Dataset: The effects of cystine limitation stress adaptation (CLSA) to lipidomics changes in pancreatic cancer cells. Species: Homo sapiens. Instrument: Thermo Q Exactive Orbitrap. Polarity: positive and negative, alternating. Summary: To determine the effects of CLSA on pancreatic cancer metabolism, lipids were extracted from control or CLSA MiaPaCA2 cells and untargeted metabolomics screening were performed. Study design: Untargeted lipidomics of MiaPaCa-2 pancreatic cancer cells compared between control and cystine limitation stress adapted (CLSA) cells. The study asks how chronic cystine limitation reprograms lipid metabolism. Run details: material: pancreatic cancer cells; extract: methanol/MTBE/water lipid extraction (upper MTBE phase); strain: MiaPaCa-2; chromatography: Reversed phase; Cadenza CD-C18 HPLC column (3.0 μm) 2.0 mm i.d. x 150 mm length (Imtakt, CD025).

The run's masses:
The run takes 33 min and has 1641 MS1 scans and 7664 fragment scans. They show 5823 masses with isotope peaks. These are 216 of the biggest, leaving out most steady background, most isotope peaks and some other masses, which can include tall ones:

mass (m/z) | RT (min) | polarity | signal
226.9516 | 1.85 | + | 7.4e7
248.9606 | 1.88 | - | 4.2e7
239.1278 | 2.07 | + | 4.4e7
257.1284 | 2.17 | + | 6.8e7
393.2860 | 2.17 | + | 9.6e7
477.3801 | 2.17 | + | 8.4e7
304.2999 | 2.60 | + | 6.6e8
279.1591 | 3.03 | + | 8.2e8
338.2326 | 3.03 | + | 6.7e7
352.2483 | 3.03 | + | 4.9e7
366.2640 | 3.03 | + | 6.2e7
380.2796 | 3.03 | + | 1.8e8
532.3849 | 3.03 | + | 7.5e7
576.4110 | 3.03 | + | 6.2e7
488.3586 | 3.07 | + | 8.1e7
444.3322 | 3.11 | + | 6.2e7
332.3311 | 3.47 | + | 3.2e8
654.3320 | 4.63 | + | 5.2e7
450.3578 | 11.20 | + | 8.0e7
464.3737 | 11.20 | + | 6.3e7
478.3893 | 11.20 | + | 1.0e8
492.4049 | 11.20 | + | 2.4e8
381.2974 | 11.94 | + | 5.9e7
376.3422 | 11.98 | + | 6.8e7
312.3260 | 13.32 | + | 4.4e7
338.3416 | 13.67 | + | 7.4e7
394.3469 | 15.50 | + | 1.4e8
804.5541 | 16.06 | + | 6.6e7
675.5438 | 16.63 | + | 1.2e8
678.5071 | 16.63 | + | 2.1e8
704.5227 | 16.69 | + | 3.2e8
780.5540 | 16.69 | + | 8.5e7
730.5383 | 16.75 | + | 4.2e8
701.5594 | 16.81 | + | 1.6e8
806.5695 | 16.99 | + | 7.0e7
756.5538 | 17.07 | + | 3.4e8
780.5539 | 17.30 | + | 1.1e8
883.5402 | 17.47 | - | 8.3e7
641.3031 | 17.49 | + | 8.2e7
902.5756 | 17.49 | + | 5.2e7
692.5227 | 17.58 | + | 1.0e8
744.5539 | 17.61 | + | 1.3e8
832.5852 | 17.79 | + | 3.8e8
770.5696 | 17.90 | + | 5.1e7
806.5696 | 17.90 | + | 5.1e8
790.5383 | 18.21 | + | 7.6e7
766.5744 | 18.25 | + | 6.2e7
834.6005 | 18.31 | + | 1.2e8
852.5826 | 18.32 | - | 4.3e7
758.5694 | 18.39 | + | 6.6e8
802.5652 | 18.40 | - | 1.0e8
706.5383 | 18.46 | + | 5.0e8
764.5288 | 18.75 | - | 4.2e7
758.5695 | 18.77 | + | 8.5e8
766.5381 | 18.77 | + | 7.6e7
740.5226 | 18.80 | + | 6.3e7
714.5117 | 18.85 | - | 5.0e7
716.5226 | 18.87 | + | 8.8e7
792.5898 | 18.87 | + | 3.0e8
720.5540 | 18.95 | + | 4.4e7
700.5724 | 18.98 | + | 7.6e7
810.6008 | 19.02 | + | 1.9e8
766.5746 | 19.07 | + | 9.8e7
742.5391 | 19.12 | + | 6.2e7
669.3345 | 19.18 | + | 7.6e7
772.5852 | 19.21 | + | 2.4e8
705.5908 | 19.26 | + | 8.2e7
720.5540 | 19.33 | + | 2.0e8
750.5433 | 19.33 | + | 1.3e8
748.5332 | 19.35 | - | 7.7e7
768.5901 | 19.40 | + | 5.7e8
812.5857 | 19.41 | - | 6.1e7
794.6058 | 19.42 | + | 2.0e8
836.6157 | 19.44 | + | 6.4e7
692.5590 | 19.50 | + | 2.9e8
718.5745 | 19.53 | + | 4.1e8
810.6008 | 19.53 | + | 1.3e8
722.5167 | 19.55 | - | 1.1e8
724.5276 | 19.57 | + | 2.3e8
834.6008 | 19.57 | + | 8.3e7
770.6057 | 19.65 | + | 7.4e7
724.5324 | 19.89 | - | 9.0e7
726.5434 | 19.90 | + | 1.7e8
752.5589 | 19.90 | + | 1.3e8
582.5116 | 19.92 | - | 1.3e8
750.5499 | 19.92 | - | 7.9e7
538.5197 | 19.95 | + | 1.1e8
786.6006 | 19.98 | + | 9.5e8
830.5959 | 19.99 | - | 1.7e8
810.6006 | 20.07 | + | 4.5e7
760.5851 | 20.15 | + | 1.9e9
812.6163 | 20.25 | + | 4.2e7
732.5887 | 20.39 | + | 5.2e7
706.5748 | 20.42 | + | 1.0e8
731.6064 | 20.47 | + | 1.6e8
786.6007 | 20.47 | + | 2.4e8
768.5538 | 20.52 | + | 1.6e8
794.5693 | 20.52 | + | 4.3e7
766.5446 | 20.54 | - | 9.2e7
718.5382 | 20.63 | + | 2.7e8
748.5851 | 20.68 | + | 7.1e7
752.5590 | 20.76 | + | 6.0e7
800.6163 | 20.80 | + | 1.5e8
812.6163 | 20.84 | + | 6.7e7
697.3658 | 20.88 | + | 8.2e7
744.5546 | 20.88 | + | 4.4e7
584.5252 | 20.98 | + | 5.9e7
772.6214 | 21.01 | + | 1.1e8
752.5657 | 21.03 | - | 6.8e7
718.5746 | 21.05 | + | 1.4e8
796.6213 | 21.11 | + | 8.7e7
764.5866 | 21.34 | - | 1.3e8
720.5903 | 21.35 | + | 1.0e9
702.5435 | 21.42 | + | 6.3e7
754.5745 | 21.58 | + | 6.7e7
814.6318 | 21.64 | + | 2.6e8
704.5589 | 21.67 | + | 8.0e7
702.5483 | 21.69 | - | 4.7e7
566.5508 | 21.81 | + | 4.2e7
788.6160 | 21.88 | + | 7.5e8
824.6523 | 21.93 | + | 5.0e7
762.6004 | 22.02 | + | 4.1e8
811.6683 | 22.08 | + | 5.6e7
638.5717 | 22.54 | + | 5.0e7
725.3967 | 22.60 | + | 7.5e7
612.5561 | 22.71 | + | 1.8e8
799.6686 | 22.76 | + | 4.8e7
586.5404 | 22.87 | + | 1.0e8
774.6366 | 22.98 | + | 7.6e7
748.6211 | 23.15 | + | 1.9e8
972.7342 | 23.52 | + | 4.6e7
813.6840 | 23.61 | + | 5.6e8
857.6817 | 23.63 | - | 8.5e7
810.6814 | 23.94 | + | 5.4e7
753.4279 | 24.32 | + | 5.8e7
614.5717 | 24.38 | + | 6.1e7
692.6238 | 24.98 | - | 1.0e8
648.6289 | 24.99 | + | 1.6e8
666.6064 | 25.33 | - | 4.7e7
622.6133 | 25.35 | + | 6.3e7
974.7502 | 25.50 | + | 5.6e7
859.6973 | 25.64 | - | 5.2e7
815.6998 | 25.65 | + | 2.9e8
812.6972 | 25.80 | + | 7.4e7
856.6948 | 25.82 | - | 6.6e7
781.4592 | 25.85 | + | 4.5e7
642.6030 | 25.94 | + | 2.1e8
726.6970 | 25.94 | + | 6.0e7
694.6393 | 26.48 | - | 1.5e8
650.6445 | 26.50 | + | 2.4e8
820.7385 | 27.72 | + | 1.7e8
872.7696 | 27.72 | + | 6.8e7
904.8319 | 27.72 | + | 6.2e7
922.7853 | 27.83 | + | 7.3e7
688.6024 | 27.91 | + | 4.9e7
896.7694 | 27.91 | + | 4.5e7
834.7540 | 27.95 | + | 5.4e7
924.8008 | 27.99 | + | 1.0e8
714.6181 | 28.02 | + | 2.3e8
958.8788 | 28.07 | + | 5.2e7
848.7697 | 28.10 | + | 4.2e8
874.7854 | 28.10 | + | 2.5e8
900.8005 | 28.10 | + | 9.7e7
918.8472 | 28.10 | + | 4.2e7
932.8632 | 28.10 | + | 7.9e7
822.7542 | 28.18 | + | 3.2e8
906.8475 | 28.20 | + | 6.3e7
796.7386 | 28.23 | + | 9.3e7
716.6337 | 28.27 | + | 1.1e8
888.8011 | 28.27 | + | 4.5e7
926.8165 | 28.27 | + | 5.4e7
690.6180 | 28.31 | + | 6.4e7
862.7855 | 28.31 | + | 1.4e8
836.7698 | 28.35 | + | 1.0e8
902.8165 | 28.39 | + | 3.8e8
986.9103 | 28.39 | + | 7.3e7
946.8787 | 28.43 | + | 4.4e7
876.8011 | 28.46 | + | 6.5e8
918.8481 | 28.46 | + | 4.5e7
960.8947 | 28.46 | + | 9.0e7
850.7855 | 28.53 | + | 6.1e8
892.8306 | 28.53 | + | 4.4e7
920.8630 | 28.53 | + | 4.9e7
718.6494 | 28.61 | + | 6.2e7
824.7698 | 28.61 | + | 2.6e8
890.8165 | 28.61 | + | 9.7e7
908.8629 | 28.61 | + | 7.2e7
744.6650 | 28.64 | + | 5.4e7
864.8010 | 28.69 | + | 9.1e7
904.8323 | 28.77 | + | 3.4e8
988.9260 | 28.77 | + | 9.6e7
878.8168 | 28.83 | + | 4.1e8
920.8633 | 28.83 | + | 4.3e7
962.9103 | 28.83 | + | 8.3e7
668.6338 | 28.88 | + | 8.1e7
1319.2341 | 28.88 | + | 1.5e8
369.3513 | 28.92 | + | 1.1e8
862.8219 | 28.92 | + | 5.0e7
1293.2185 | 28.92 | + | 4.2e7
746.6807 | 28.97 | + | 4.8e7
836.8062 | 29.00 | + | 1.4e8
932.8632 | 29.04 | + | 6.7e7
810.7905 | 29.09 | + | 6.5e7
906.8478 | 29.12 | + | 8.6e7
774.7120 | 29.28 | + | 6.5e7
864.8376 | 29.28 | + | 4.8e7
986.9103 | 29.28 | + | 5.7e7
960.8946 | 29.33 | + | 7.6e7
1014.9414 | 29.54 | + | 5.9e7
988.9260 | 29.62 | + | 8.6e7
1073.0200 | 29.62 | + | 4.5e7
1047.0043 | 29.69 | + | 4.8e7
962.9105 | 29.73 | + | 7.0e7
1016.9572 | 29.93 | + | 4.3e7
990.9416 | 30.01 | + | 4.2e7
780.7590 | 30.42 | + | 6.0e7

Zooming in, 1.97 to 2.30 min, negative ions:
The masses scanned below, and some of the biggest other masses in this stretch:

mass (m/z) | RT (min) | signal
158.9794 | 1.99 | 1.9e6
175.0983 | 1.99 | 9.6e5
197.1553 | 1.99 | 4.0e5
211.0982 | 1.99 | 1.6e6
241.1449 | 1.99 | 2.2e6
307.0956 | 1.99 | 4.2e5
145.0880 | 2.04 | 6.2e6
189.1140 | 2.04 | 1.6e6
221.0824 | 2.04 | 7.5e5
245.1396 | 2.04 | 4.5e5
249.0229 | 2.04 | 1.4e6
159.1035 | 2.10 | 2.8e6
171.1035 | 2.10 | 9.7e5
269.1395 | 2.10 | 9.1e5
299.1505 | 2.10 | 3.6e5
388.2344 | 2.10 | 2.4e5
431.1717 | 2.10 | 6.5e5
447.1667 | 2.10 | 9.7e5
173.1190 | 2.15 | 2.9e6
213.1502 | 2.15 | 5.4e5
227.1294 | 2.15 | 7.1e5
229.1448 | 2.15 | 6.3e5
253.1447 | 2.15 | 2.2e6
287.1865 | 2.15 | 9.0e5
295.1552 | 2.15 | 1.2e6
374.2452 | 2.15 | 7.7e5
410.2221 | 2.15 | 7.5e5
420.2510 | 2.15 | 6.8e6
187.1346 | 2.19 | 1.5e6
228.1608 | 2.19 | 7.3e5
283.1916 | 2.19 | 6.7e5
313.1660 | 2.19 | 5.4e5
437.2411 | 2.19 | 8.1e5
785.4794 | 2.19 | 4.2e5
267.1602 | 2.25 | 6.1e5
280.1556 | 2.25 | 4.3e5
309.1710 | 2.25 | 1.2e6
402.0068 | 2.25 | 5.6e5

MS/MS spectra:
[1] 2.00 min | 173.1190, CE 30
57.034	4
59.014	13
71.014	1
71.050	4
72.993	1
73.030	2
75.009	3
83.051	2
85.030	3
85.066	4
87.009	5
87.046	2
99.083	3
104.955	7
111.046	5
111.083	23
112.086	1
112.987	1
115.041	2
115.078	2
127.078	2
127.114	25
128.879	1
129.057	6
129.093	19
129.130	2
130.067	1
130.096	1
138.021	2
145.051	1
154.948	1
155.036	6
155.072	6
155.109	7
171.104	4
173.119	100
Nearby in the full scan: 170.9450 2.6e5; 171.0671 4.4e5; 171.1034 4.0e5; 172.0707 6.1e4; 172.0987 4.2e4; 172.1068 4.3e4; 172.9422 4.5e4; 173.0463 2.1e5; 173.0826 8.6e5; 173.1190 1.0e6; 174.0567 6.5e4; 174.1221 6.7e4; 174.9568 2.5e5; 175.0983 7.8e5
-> Best ion formula, uncertain: C9H17O3-. The call may need more than this one scan. Estimated probability 0.73. The spectrum may be mixed.
Fragment ions:
57.034: C3H5O- (C6H12O2 lost)
59.014: C2H3O2- (C7H14O lost)
71.014: C3H3O2- (C6H14O lost)
71.050: C4H7O- (C5H10O2 lost)
72.993: C2HO3- (C7H16 lost)
73.030: C3H5O2- (C6H12O lost)
75.009: C2H3O3- (C7H14 lost)
83.051: C5H7O- (C4H10O2 lost)
85.030: C4H5O2- (C5H12O lost)
85.066: C5H9O- (C4H8O2 lost)
87.009: C3H3O3- (C6H14 lost)
87.046: C4H7O2- (C5H10O lost)
99.083: C6H11O- (C3H6O2 lost)
111.046: C6H7O2-
111.083: C7H11O- (C2H6O2 lost)
115.041: C5H7O3- (C4H10 lost)
115.078: C6H11O2- (C3H6O lost)
127.114: C8H15O- (CH2O2 lost)
129.057: C6H9O3- (C3H8 lost)
129.093: C7H13O2- (C2H4O lost)
155.109: C9H15O2- (H2O lost)
173.119: C9H17O3- (precursor)

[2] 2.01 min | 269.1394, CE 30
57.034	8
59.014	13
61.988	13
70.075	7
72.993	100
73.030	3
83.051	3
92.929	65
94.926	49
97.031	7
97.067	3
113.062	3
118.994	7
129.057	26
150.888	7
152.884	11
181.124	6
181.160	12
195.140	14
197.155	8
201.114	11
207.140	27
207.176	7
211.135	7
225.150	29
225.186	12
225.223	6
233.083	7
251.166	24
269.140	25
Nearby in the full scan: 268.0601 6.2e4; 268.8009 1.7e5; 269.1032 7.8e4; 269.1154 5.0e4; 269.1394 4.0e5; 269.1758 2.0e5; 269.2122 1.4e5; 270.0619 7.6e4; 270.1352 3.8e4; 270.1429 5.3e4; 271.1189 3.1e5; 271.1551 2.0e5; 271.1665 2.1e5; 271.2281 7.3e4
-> Ion formula C14H21O5-; adduct and structure open. Estimated probability 0.99.
Fragment ions:
57.034: C3H5O-
59.014: C2H3O2-
72.993: C2HO3- (C12H20O2 lost)
97.031: C5H5O2- (C9H16O3 lost)
129.057: C6H9O3- (C8H12O2 lost)
181.124: C11H17O2- (C3H4O3 lost)
181.160: C12H21O- (C2O4 lost)
195.140: C12H19O2- (C2H2O3 lost)
197.155: C12H21O2- (C2O3 lost)
201.114: C10H17O4- (C4H4O lost)
207.140: C13H19O2- (CH2O3 lost)
211.135: C12H19O3- (C2H2O2 lost)
225.150: C13H21O3- (CO2 lost)
269.140: C14H21O5- (precursor)

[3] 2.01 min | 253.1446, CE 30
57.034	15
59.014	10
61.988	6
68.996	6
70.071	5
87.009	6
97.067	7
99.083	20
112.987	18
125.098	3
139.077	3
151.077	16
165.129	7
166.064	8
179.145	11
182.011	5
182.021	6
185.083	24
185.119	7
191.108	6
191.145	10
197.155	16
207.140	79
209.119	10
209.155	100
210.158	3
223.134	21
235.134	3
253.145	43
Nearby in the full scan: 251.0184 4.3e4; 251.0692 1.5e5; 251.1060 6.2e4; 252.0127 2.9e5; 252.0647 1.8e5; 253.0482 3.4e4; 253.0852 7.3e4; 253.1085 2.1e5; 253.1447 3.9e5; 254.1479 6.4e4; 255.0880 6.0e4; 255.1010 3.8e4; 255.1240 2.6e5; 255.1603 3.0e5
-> Ion formula C14H21O4-; adduct and structure open. Estimated probability 1.00.
Fragment ions:
57.034: C3H5O- (C11H16O3 lost)
59.014: C2H3O2- (C12H18O2 lost)
87.009: C3H3O3- (C11H18O lost)
97.067: C6H9O- (C8H12O3 lost)
99.083: C6H11O- (C8H10O3 lost)
151.077: C9H11O2- (C5H10O2 lost)
165.129: C11H17O- (C3H4O3 lost)
179.145: C12H19O- (C2H2O3 lost)
185.083: C9H13O4- (C5H8 lost)
185.119: C10H17O3- (C4H4O lost)
191.108: C12H15O2- (C2H6O2 lost)
191.145: C13H19O- (CH2O3 lost)
197.155: C12H21O2- (C2O2 lost)
207.140: C13H19O2- (CH2O2 lost)
209.119: C12H17O3- (C2H4O lost)
209.155: C13H21O2- (CO2 lost)
223.134: C13H19O3- (CH2O lost)
253.145: C14H21O4- (precursor)

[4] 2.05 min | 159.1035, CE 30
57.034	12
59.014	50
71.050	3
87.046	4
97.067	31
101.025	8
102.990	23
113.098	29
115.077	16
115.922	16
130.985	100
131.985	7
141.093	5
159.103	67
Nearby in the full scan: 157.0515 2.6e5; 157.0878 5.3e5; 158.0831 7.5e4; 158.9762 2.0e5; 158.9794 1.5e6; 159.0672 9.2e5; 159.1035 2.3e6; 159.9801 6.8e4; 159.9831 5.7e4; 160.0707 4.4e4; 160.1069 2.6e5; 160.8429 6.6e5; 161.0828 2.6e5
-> Best ion formula, uncertain: C8H15O3-. The spectrum may be mixed.

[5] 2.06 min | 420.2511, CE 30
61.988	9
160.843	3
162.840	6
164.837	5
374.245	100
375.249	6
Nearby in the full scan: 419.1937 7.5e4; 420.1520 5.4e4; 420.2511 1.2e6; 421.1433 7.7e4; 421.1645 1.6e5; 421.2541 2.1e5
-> Best ion formula, uncertain: C22H34N3O5-. Estimated probability 0.66.
Fragment ions:
374.245: C21H32N3O3- (CH2O2 lost)

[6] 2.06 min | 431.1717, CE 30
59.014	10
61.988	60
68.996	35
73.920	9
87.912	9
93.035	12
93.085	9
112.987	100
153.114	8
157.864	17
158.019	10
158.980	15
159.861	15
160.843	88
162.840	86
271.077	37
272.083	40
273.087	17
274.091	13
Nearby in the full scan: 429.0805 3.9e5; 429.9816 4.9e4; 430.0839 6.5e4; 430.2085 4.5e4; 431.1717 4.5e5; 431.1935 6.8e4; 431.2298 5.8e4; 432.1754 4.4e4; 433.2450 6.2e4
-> Best ion formula, uncertain: C23H27O8-. This ion alone may not settle the call. Much of the strong signal is not assigned to this ion.

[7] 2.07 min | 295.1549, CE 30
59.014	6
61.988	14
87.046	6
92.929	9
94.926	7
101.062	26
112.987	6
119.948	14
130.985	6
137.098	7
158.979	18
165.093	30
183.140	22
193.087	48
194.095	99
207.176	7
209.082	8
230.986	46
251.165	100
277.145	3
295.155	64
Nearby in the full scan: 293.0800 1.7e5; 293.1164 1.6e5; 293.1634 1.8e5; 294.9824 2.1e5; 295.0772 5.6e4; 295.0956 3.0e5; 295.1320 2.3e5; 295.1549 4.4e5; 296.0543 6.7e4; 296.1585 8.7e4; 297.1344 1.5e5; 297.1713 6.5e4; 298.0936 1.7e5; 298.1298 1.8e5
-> Ion formula C16H23O5-; adduct and structure open. Estimated probability 0.92.
Fragment ions:
59.014: C2H3O2-
87.046: C4H7O2-
101.062: C5H9O2- (C11H14O3 lost)
137.098: C9H13O- (C7H10O4 lost)
165.093: C10H13O2- (C6H10O3 lost)
183.140: C11H19O2- (C5H4O3 lost)
193.087: C11H13O3- (C5H10O2 lost)
194.095: C11H14O3-•
207.176: C14H23O- (C2O4 lost)
209.082: C11H13O4- (C5H10O lost)
251.165: C15H23O3- (CO2 lost)
295.155: C16H23O5- (precursor)

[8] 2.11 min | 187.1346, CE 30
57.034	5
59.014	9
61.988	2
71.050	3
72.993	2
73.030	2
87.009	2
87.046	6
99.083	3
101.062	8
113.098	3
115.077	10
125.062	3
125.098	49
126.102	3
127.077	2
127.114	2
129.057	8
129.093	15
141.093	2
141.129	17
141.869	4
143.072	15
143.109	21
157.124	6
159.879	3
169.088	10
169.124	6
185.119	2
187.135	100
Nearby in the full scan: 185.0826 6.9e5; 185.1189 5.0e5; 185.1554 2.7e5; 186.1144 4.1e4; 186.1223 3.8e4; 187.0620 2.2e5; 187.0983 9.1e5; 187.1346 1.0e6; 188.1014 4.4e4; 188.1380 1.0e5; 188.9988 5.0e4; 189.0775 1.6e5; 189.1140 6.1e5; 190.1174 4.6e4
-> Ion formula C10H19O3-; adduct and structure open. Estimated probability 0.90.
Fragment ions:
57.034: C3H5O- (C7H14O2 lost)
59.014: C2H3O2- (C8H16O lost)
71.050: C4H7O- (C6H12O2 lost)
72.993: C2HO3- (C8H18 lost)
73.030: C3H5O2- (C7H14O lost)
87.046: C4H7O2- (C6H12O lost)
99.083: C6H11O- (C4H8O2 lost)
101.062: C5H9O2- (C5H10O lost)
113.098: C7H13O- (C3H6O2 lost)
115.077: C6H11O2- (C4H8O lost)
125.062: C7H9O2-
125.098: C8H13O- (C2H6O2 lost)
129.057: C6H9O3- (C4H10 lost)
129.093: C7H13O2- (C3H6O lost)
141.129: C9H17O- (CH2O2 lost)
143.072: C7H11O3- (C3H8 lost)
143.109: C8H15O2- (C2H4O lost)
157.124: C9H17O2- (CH2O lost)
169.124: C10H17O2- (H2O lost)
187.135: C10H19O3- (precursor)

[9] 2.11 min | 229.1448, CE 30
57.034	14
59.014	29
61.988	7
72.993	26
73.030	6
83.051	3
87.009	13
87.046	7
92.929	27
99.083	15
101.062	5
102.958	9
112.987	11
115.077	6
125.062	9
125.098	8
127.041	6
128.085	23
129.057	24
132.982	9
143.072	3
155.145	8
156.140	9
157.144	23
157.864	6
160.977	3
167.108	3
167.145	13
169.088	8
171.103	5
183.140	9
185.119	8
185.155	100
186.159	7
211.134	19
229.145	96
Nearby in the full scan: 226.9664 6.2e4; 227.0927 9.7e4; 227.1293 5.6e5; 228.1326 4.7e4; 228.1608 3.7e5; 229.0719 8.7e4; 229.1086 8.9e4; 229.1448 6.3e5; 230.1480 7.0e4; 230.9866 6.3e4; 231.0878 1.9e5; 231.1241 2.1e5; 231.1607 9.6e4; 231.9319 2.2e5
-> Best ion formula, uncertain: C12H21O4-. Estimated probability 0.84.
Fragment ions:
57.034: C3H5O- (C9H16O3 lost)
59.014: C2H3O2- (C10H18O2 lost)
72.993: C2HO3- (C10H20O lost)
73.030: C3H5O2- (C9H16O2 lost)
87.009: C3H3O3- (C9H18O lost)
87.046: C4H7O2- (C8H14O2 lost)
99.083: C6H11O- (C6H10O3 lost)
101.062: C5H9O2- (C7H12O2 lost)
115.077: C6H11O2- (C6H10O2 lost)
125.062: C7H9O2- (C5H12O2 lost)
125.098: C8H13O- (C4H8O3 lost)
127.041: C6H7O3- (C6H14O lost)
129.057: C6H9O3- (C6H12O lost)
155.145: C10H19O- (C2H2O3 lost)
167.145: C11H19O- (CH2O3 lost)
169.088: C9H13O3- (C3H8O lost)
171.103: C9H15O3- (C3H6O lost)
183.140: C11H19O2- (CH2O2 lost)
185.119: C10H17O3- (C2H4O lost)
185.155: C11H21O2- (CO2 lost)
211.134: C12H19O3- (H2O lost)
229.145: C12H21O4- (precursor)

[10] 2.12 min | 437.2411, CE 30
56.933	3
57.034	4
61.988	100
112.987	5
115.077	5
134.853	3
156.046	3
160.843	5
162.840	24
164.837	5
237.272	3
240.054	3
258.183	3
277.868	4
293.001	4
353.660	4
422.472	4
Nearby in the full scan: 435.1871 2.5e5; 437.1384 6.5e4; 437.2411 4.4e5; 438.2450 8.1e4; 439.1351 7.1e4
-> Elutes with scan 5, and together they fit one molecule, C21H33N3O3, as [M+HCOO]- there and [M+NO3]- here. From this scan alone: Tentative formulas, best first: C21H33N4O6- 0.19.

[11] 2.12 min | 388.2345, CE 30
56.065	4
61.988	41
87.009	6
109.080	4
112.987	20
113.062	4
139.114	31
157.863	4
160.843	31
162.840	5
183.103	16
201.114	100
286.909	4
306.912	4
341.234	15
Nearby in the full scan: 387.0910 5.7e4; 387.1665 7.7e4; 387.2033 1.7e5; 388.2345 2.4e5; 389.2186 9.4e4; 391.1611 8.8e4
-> Best ion formula, uncertain: C19H34NO7-. Estimated probability 0.51.
Fragment ions:
87.009: C3H3O3-
139.114: C9H15O-
183.103: C10H15O3-
201.114: C10H17O4- (C9H17NO3 lost)

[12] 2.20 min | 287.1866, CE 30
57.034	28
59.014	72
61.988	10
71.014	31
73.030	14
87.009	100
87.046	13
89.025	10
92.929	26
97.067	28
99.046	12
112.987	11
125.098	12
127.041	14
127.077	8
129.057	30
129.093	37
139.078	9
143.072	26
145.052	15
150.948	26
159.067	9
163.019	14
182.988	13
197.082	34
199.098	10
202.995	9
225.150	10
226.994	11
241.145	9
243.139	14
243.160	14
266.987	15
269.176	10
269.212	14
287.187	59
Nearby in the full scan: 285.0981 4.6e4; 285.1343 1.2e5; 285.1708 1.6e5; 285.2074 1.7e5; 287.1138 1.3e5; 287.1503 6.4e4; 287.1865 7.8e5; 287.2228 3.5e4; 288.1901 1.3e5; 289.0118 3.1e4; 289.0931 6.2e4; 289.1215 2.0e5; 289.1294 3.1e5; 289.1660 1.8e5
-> Best ion formula, uncertain: C15H27O5-. Estimated probability 0.69.
Fragment ions:
57.034: C3H5O-
59.014: C2H3O2-
71.014: C3H3O2-
73.030: C3H5O2-
87.009: C3H3O3-
87.046: C4H7O2-
89.025: C3H5O3- (C12H22O2 lost)
97.067: C6H9O- (C9H18O4 lost)
99.046: C5H7O2- (C10H20O3 lost)
125.098: C8H13O- (C7H14O4 lost)
127.041: C6H7O3- (C9H20O2 lost)
127.077: C7H11O2- (C8H16O3 lost)
129.057: C6H9O3- (C9H18O2 lost)
129.093: C7H13O2- (C8H14O3 lost)
139.078: C8H11O2- (C7H16O3 lost)
143.072: C7H11O3- (C8H16O2 lost)
145.052: C6H9O4- (C9H18O lost)
159.067: C7H11O4- (C8H16O lost)
199.098: C10H15O4- (C5H12O lost)
225.150: C13H21O3- (C2H6O2 lost)
241.145: C13H21O4- (C2H6O lost)
243.160: C13H23O4- (C2H4O lost)
269.176: C15H25O4- (H2O lost)
287.187: C15H27O5- (precursor)

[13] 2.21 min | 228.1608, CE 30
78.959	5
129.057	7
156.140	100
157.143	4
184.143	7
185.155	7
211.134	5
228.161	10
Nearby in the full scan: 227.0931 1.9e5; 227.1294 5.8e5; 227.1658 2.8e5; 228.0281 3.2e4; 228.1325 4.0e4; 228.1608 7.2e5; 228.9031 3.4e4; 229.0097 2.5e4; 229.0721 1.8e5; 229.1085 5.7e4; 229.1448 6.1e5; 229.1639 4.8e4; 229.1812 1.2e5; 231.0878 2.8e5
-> C12H22NO3-; most likely C12H23NO3 as [M-H]-. No structure assigned. Estimated probability 0.91.
Fragment ions:
129.057: C6H9O3- (C6H13N lost)
156.140: C9H18NO- (C3H4O2 lost)
185.155: C11H21O2- (HNCO lost)
211.134: C12H19O3- (NH3 lost)
228.161: C12H22NO3- (precursor)

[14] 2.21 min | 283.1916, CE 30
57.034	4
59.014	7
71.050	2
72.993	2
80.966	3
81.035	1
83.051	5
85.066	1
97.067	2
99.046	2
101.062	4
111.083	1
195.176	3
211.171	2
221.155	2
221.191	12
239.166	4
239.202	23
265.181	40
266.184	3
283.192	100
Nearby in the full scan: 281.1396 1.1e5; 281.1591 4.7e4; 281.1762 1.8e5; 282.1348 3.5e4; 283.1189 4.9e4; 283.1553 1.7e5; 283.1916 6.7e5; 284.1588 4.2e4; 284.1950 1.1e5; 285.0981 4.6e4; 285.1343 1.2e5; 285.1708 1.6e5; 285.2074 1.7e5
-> C16H27O4-; most likely C16H28O4 as [M-H]-. No structure assigned. Estimated probability 0.85.
Fragment ions:
57.034: C3H5O-
59.014: C2H3O2-
71.050: C4H7O-
72.993: C2HO3-
83.051: C5H7O-
97.067: C6H9O- (C10H18O3 lost)
99.046: C5H7O2- (C11H20O2 lost)
101.062: C5H9O2- (C11H18O2 lost)
195.176: C13H23O- (C3H4O3 lost)
211.171: C13H23O2- (C3H4O2 lost)
221.155: C14H21O2- (C2H6O2 lost)
221.191: C15H25O- (CH2O3 lost)
239.166: C14H23O3- (C2H4O lost)
239.202: C15H27O2- (CO2 lost)
265.181: C16H25O3- (H2O lost)
283.192: C16H27O4- (precursor)

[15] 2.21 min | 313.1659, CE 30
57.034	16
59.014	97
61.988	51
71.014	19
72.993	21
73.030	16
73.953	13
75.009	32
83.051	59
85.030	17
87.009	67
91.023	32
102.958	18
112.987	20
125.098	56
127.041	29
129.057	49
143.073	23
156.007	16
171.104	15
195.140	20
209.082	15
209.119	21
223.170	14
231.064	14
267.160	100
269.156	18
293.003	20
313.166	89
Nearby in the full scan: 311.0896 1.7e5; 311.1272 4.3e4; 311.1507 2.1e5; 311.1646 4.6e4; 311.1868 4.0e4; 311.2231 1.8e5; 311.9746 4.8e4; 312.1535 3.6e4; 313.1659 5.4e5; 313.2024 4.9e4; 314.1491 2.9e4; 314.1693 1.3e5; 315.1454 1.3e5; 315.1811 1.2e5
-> Ion formula C16H25O6-; adduct and structure open. Estimated probability 0.94.
Fragment ions:
57.034: C3H5O-
59.014: C2H3O2-
71.014: C3H3O2-
72.993: C2HO3-
73.030: C3H5O2-
75.009: C2H3O3-
83.051: C5H7O-
85.030: C4H5O2-
87.009: C3H3O3-
125.098: C8H13O- (C8H12O5 lost)
156.007: C6H4O5-•
195.140: C12H19O2- (C4H6O4 lost)
209.082: C11H13O4- (C5H12O2 lost)
209.119: C12H17O3- (C4H8O3 lost)
223.170: C14H23O2- (C2H2O4 lost)
267.160: C15H23O4- (CH2O2 lost)
313.166: C16H25O6- (precursor)

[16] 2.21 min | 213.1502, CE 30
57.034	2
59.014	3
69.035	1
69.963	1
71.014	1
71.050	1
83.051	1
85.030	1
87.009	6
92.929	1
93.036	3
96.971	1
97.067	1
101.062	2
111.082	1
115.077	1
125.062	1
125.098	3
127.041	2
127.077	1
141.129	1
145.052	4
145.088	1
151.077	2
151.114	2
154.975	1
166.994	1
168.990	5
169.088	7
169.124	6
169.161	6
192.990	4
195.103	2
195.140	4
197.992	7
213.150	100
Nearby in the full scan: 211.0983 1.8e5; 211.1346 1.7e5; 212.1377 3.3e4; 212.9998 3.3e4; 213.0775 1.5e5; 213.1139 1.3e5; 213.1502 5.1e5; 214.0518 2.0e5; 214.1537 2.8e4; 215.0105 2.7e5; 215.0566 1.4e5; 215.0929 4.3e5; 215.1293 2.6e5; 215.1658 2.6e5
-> Best ion formula, uncertain: C12H21O3-. Estimated probability 0.78.
Fragment ions:
57.034: C3H5O- (C9H16O2 lost)
59.014: C2H3O2- (C10H18O lost)
69.035: C4H5O- (C8H16O2 lost)
71.014: C3H3O2- (C9H18O lost)
71.050: C4H7O- (C8H14O2 lost)
83.051: C5H7O- (C7H14O2 lost)
85.030: C4H5O2- (C8H16O lost)
87.009: C3H3O3- (C9H18 lost)
93.036: C6H5O-
97.067: C6H9O- (C6H12O2 lost)
101.062: C5H9O2- (C7H12O lost)
111.082: C7H11O- (C5H10O2 lost)
115.077: C6H11O2- (C6H10O lost)
125.062: C7H9O2- (C5H12O lost)
125.098: C8H13O- (C4H8O2 lost)
127.041: C6H7O3- (C6H14 lost)
127.077: C7H11O2- (C5H10O lost)
141.129: C9H17O- (C3H4O2 lost)
151.077: C9H11O2-
151.114: C10H15O- (C2H6O2 lost)
169.088: C9H13O3- (C3H8 lost)
169.124: C10H17O2- (C2H4O lost)
169.161: C11H21O- (CO2 lost)
195.140: C12H19O2- (H2O lost)
213.150: C12H21O3- (precursor)

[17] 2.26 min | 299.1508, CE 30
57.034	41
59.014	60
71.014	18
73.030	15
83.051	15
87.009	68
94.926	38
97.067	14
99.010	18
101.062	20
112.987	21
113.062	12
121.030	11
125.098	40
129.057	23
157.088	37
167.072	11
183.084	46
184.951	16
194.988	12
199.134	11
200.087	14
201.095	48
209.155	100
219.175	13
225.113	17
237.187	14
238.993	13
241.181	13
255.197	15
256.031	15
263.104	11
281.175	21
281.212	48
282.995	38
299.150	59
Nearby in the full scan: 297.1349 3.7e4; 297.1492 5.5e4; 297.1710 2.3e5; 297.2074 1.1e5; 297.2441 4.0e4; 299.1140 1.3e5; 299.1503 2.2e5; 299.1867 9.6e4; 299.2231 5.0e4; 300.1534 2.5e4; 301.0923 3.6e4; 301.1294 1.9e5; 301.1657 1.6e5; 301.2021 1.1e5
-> Elutes with scan 15, and the two masses fit one molecule, C14H22O4, as [M+CH3COO]- there and [M+HCOO]- here. The ion is then C15H23O6-.
Fragment ions:
57.034: C3H5O-
59.014: C2H3O2-
71.014: C3H3O2-
73.030: C3H5O2-
83.051: C5H7O-
87.009: C3H3O3-
97.067: C6H9O-
99.010: C4H3O3-
101.062: C5H9O2- (C10H14O4 lost)
121.030: C7H5O2- (C8H18O4 lost)
125.098: C8H13O- (C7H10O5 lost)
129.057: C6H9O3- (C9H14O3 lost)
157.088: C8H13O3- (C7H10O3 lost)
167.072: C9H11O3- (C6H12O3 lost)
199.134: C11H19O3- (C4H4O3 lost)
209.155: C13H21O2- (C2H2O4 lost)
225.113: C12H17O4- (C3H6O2 lost)
299.150: C15H23O6- (precursor)

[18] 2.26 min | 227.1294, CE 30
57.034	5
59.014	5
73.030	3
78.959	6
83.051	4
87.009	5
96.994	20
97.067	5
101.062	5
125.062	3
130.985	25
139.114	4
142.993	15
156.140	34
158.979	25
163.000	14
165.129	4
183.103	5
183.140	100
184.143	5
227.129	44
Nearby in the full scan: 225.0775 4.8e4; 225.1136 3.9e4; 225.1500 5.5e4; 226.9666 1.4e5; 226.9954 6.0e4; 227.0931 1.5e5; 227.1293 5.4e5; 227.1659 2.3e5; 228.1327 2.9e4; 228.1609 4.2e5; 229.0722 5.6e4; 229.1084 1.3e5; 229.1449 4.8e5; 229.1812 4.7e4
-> Best ion formula, uncertain: C12H19O4-. Estimated probability 0.89. The spectrum may be mixed.
Fragment ions:
57.034: C3H5O- (C9H14O3 lost)
59.014: C2H3O2- (C10H16O2 lost)
87.009: C3H3O3- (C9H16O lost)
96.994: C4HO3- (C8H18O lost)
97.067: C6H9O- (C6H10O3 lost)
183.103: C10H15O3- (C2H4O lost)
183.140: C11H19O2- (CO2 lost)
227.129: C12H19O4- (precursor)

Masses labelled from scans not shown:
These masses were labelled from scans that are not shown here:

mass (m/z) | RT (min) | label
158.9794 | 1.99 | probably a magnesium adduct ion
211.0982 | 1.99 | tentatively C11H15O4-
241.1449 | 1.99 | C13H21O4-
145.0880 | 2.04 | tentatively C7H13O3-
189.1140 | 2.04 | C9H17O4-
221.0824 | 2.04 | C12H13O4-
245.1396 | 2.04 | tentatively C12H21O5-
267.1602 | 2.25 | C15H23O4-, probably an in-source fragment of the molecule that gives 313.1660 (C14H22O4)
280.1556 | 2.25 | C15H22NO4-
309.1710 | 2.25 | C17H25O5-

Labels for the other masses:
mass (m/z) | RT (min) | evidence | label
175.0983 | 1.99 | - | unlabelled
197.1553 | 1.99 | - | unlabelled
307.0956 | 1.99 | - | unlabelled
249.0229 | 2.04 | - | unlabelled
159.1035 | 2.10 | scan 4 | tentatively C8H15O3- (the spectrum may be mixed)
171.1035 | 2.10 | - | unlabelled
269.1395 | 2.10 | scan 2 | C14H21O5-
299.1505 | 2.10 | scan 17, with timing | probably [M+HCOO]- of the molecule that gives 313.1660 (C14H22O4)
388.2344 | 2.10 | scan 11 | tentatively C19H34NO7-
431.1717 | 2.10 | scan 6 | tentatively C23H27O8- (the spectrum may be mixed)
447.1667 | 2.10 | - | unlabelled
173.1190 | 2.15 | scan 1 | tentatively C9H17O3- (the spectrum may be mixed)
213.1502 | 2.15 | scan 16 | tentatively C12H21O3-
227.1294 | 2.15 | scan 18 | tentatively C12H19O4- (the spectrum may be mixed)
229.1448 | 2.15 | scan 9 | tentatively C12H21O4-
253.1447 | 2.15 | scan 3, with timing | probably [M-H]- of the molecule that gives 313.1660 (C14H22O4)
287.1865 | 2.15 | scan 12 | tentatively C15H27O5-
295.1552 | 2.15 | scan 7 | C16H23O5-
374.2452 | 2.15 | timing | probably [M-H]- of the molecule that gives 420.2510 (tentatively C21H33N3O3)
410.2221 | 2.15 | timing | probably [M+Cl]- of the molecule that gives 420.2510 (tentatively C21H33N3O3)
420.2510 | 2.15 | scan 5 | tentatively C22H34N3O5-, which with 374.2452, 410.2221 and 437.2411 fits [M+HCOO]- of C21H33N3O3
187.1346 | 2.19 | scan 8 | C10H19O3-
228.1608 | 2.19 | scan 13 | probably C12H23NO3 [M-H]-
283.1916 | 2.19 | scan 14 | probably C16H28O4 [M-H]-
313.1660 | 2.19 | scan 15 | C16H25O6-, which with 253.1447, 299.1505 and 267.1602 fits [M+CH3COO]- of C14H22O4
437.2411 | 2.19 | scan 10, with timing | probably [M+NO3]- of the molecule that gives 420.2510 (tentatively C21H33N3O3)
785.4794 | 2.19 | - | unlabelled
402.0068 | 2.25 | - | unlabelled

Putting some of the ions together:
- At 2.15 min, 4 masses probably come from one molecule, C21H33N3O3: 420.2510 [M+HCOO]-, 374.2452 [M-H]-, 410.2221 [M+Cl]- and 437.2411 [M+NO3]-.
- At 2.19 min, 4 masses probably come from one molecule, C14H22O4: 313.1660 [M+CH3COO]-, 253.1447 [M-H]-, 299.1505 [M+HCOO]- and 267.1602 fragment.